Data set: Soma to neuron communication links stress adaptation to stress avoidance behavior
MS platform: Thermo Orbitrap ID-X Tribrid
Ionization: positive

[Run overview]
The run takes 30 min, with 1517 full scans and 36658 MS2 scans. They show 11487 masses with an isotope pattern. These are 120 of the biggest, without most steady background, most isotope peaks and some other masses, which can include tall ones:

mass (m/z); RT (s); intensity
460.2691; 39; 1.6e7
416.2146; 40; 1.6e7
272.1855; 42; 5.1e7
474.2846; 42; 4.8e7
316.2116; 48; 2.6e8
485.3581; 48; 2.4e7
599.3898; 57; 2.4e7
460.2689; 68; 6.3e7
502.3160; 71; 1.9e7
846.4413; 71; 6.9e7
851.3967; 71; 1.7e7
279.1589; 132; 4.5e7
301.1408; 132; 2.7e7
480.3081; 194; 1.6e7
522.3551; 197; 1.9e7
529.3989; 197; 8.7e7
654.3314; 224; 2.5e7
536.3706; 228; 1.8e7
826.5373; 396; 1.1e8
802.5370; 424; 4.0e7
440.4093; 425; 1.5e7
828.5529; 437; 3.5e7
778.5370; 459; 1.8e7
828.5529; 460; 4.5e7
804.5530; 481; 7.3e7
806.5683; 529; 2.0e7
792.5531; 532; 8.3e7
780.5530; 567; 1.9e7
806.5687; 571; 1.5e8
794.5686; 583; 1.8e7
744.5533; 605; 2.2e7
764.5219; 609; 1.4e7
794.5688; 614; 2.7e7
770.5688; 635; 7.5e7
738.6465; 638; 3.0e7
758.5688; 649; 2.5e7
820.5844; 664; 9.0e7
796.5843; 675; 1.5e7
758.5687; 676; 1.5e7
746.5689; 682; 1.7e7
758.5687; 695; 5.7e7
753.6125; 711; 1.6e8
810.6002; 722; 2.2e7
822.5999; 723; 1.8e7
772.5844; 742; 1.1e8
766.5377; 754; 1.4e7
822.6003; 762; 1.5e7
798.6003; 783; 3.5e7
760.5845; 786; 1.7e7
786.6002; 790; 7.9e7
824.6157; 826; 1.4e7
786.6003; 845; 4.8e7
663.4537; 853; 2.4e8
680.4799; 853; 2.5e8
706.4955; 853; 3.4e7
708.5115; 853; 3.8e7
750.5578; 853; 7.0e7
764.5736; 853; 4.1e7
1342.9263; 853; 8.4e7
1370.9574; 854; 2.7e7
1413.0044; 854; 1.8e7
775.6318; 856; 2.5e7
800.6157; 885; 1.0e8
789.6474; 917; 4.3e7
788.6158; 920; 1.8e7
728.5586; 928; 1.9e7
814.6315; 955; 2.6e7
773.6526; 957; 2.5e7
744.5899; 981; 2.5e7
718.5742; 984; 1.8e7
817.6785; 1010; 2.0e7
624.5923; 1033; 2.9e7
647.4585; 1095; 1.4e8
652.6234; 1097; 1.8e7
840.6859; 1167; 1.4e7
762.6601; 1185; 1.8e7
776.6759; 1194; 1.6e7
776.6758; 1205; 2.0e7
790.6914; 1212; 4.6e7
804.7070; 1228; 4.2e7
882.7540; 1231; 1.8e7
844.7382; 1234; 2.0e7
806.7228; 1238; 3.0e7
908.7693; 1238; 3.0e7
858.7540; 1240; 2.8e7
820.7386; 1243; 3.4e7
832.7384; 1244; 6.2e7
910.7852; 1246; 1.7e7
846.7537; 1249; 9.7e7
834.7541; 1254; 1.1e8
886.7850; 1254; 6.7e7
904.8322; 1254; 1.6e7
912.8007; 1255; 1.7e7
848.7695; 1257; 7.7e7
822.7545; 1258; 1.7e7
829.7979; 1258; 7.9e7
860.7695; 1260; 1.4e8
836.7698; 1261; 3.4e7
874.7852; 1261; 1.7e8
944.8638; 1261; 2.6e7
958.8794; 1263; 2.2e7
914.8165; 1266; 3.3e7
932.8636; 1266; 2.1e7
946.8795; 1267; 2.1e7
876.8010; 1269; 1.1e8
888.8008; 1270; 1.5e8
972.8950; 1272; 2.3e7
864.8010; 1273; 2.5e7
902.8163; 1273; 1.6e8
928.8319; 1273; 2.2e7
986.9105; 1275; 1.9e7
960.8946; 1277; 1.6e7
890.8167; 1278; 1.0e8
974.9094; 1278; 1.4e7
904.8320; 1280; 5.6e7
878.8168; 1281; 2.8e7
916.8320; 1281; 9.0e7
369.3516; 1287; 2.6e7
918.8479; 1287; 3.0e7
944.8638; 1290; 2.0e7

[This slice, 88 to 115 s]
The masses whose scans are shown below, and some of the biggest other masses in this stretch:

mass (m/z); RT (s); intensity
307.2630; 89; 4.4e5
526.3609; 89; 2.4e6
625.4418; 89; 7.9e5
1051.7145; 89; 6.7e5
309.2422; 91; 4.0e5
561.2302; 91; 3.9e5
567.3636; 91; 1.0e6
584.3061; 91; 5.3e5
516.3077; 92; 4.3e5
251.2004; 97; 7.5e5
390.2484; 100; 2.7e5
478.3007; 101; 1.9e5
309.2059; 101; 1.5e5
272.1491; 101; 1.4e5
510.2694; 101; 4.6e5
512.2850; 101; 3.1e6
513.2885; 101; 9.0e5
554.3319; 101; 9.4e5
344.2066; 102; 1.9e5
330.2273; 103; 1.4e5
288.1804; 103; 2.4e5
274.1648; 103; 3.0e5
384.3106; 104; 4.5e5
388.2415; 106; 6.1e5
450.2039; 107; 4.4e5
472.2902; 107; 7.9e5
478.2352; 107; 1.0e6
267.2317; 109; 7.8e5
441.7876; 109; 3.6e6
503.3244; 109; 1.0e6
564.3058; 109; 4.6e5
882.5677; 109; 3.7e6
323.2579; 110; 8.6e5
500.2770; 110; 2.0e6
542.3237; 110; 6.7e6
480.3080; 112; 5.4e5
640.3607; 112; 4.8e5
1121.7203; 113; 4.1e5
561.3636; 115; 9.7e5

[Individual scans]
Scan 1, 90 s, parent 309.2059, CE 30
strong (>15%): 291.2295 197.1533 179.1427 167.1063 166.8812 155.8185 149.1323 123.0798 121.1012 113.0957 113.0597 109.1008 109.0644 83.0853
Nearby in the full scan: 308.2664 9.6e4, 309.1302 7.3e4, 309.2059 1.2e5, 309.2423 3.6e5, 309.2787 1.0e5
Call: Best ion formula, uncertain: C18H29O4+. (p = 0.68) The spectrum may be mixed.
Peak assignments: 197.1533 C12H21O2+; 179.1427 C12H19O+; 167.1063 C10H15O2+; 149.1323 C11H17+; 123.0798 C8H11O+; 121.1012 C9H13+; 113.0957 C7H13O+; 113.0597 C6H9O2+; 109.1008 C8H13+; 109.0644 C7H9O+; 83.0853 C6H11+

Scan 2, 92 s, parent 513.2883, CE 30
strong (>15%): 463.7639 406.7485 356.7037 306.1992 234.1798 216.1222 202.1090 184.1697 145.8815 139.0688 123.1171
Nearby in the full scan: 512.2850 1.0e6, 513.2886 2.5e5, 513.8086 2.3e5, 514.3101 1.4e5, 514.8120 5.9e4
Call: Best ion formula, uncertain: C26H42NO9+. What was isolated is the M+1 isotope of that ion. The spectrum may be mixed.

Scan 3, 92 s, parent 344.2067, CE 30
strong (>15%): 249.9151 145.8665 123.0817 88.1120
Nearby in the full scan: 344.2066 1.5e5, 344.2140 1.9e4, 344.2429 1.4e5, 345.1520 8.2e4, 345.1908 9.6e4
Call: Best ion formula, uncertain: C17H30NO6+. This scan alone may not settle the call. The spectrum may be mixed.

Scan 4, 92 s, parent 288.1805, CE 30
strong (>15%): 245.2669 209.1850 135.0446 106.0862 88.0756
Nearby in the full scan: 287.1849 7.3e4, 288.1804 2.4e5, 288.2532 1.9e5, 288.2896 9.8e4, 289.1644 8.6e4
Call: Best ion formula, uncertain: C14H26NO5+. (p = 0.80) The spectrum may be mixed.
Peak assignments: 135.0446 C8H7O2+; 106.0862 C4H12NO2+; 88.0756 C4H10NO+

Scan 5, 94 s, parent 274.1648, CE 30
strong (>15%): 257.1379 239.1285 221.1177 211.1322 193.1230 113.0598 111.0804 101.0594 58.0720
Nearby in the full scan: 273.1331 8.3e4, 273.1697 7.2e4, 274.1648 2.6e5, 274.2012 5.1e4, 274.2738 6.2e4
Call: C13H24NO5+; most likely C13H20O5 as [M+NH4]+. No structure assigned. (p = 0.95).
Peak assignments: 257.1379 C13H21O5+ loss of NH3; 221.1177 C13H17O3+ loss of 2 H2O + NH3; 211.1322 C12H19O3+ loss of CH5NO2; 193.1230 C12H17O2+; 113.0598 C6H9O2+; 111.0804 C7H11O+; 101.0594 C5H9O2+
Possible structures for C13H20O5 [M+NH4]+ (probability): CC1CC(C)(C2OC(=O)C(C)C(O)C2C)OC1=O 0.20; CC(=O)C1(C)CC2(O)CC(C)(C(C)=O)OC2(C)O1 0.08; not listed 0.72

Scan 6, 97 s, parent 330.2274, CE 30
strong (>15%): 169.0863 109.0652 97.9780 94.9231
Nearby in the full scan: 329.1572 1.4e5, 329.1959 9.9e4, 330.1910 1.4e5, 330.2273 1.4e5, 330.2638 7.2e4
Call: The ion is C17H32NO5+. (p = 0.91).
Peak assignments: 169.0863 C9H13O3+; 109.0652 C7H9O+

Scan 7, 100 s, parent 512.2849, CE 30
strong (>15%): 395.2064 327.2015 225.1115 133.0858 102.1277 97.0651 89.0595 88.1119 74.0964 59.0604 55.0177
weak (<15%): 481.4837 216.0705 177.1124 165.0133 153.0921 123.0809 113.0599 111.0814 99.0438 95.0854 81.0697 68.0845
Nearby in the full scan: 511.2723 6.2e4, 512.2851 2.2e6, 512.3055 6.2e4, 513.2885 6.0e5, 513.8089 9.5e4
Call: Best ion formula, uncertain: C26H42NO9+. (p = 0.81).
Peak assignments: 395.2064 C21H31O7+; 327.2015 C14H31O8+; 225.1115 C12H17O4+; 216.0705 C5H14NO8+; 177.1124 C8H17O4+; 133.0858 C6H13O3+; 123.0809 C8H11O+; 113.0599 C6H9O2+; 99.0438 C5H7O2+; 97.0651 C6H9O+; 95.0854 C7H11+; 89.0595 C4H9O2+; 81.0697 C6H9+; 55.0177 C3H3O+

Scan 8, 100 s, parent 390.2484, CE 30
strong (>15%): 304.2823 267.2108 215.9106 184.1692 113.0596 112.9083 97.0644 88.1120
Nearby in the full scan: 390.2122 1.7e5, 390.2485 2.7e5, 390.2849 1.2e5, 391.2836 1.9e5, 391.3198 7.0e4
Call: Best ion formula, uncertain: C19H36NO7+. This scan alone may not settle the call. (p = 0.86) The spectrum may be mixed.
Peak assignments: 184.1692 C11H22NO+; 113.0596 C6H9O2+; 97.0644 C6H9O+; 88.1120 C5H14N+

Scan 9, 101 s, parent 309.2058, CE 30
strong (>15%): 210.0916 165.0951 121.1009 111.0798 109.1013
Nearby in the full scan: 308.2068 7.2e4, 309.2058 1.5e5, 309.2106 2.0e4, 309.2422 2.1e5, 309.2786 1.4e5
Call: Best ion formula, uncertain: C18H29O4+. (p = 0.85) The spectrum may be mixed.
Peak assignments: 121.1009 C9H13+; 111.0798 C7H11O+; 109.1013 C8H13+

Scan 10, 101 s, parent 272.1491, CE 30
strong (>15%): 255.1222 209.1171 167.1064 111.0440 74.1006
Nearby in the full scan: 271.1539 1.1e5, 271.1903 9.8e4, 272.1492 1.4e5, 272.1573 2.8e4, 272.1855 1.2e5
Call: Best ion formula, uncertain: C13H22NO5+. (p = 0.83) The spectrum may be mixed.
Peak assignments: 255.1222 C13H19O5+ loss of NH3; 209.1171 C12H17O3+ loss of CH5NO2; 167.1064 C10H15O2+; 111.0440 C6H7O2+

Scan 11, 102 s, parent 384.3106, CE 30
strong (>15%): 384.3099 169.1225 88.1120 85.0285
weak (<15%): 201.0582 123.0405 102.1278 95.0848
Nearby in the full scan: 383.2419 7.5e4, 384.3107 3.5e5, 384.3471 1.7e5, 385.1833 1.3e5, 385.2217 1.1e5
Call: Best ion formula, uncertain: C22H42NO4+. (p = 0.85) The spectrum may be mixed.
Peak assignments: 384.3099 precursor; 169.1225 C10H17O2+; 102.1278 C6H16N+; 95.0848 C7H11+; 88.1120 C5H14N+; 85.0285 C4H5O2+

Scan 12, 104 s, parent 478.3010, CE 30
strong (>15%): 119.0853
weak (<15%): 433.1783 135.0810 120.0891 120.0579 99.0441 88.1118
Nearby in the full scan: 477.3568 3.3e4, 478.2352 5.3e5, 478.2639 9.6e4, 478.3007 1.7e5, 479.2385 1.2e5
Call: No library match. No confident formula. Fragments with one fitting formula: 119.0853 C9H11+, 88.1118 C5H14N+. The spectrum may be mixed.

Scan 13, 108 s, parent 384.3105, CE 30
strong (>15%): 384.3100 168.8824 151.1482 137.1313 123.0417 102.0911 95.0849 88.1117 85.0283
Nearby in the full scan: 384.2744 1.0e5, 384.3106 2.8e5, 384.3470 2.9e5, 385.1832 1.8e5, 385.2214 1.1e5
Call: Best ion formula, uncertain: C22H42NO4+. This scan alone may not settle the call. (p = 0.87) The spectrum may be mixed.
Peak assignments: 384.3100 precursor; 151.1482 C11H19+; 137.1313 C10H17+; 102.0911 C5H12NO+; 95.0849 C7H11+; 88.1117 C5H14N+; 85.0283 C4H5O2+

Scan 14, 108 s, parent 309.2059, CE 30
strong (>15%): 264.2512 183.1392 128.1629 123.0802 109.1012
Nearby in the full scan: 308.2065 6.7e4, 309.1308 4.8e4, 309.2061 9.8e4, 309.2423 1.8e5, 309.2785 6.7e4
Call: Best ion formula, uncertain: C18H29O4+. The spectrum may be mixed.

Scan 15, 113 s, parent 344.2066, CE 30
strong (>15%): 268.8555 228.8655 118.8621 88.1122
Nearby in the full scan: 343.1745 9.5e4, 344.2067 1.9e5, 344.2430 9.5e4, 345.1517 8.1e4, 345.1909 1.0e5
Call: Best ion formula, uncertain: C17H30NO6+. This ion alone may not settle the call. Some main peaks are unassigned, so the spectrum may be mixed. The spectrum may be mixed.

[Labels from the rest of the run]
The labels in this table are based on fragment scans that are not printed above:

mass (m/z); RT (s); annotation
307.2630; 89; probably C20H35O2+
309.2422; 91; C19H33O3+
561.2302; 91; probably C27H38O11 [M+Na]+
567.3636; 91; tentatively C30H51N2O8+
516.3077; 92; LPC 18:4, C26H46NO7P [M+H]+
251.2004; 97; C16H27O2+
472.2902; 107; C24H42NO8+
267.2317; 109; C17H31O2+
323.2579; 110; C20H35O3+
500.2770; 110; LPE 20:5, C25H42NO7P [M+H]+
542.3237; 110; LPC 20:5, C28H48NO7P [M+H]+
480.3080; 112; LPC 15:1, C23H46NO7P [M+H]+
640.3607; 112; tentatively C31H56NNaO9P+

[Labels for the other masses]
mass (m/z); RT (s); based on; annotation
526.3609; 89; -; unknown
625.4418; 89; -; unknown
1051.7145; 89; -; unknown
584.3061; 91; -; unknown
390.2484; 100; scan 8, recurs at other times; tentatively C19H36NO7+ (the spectrum may be mixed) (perhaps background, or a peak's tail)
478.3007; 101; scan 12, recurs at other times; unknown (perhaps background, or a peak's tail)
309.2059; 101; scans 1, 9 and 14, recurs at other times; tentatively C18H29O4+ (the spectrum may be mixed) (perhaps background, or a peak's tail)
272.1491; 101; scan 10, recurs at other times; tentatively C13H22NO5+ (the spectrum may be mixed) (perhaps background, or a peak's tail)
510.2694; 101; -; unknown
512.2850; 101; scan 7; tentatively C26H42NO9+
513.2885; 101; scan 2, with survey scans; probably an isotope peak of 512.2850
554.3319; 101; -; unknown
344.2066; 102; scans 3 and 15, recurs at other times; tentatively C17H30NO6+ (the spectrum may be mixed) (perhaps background, or a peak's tail)
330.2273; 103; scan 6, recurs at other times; C17H32NO5+ (perhaps background, or a peak's tail)
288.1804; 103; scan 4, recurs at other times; tentatively C14H26NO5+ (the spectrum may be mixed) (perhaps background, or a peak's tail)
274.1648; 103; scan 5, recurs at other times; probably C13H20O5 [M+NH4]+ (perhaps background, or a peak's tail)
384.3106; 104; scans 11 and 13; tentatively C22H42NO4+ (the spectrum may be mixed)
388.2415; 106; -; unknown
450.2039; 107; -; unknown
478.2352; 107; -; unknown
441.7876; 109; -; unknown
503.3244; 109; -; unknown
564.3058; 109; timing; probably [M+Na]+ of the molecule that gives 542.3237 (LPC 20:5)
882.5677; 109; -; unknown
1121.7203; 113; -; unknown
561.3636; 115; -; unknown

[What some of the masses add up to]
- At 110 s, 2 masses probably come from one molecule, LPC 20:5 (C28H48NO7P): 542.3237 [M+H]+ and 564.3058 [M+Na]+.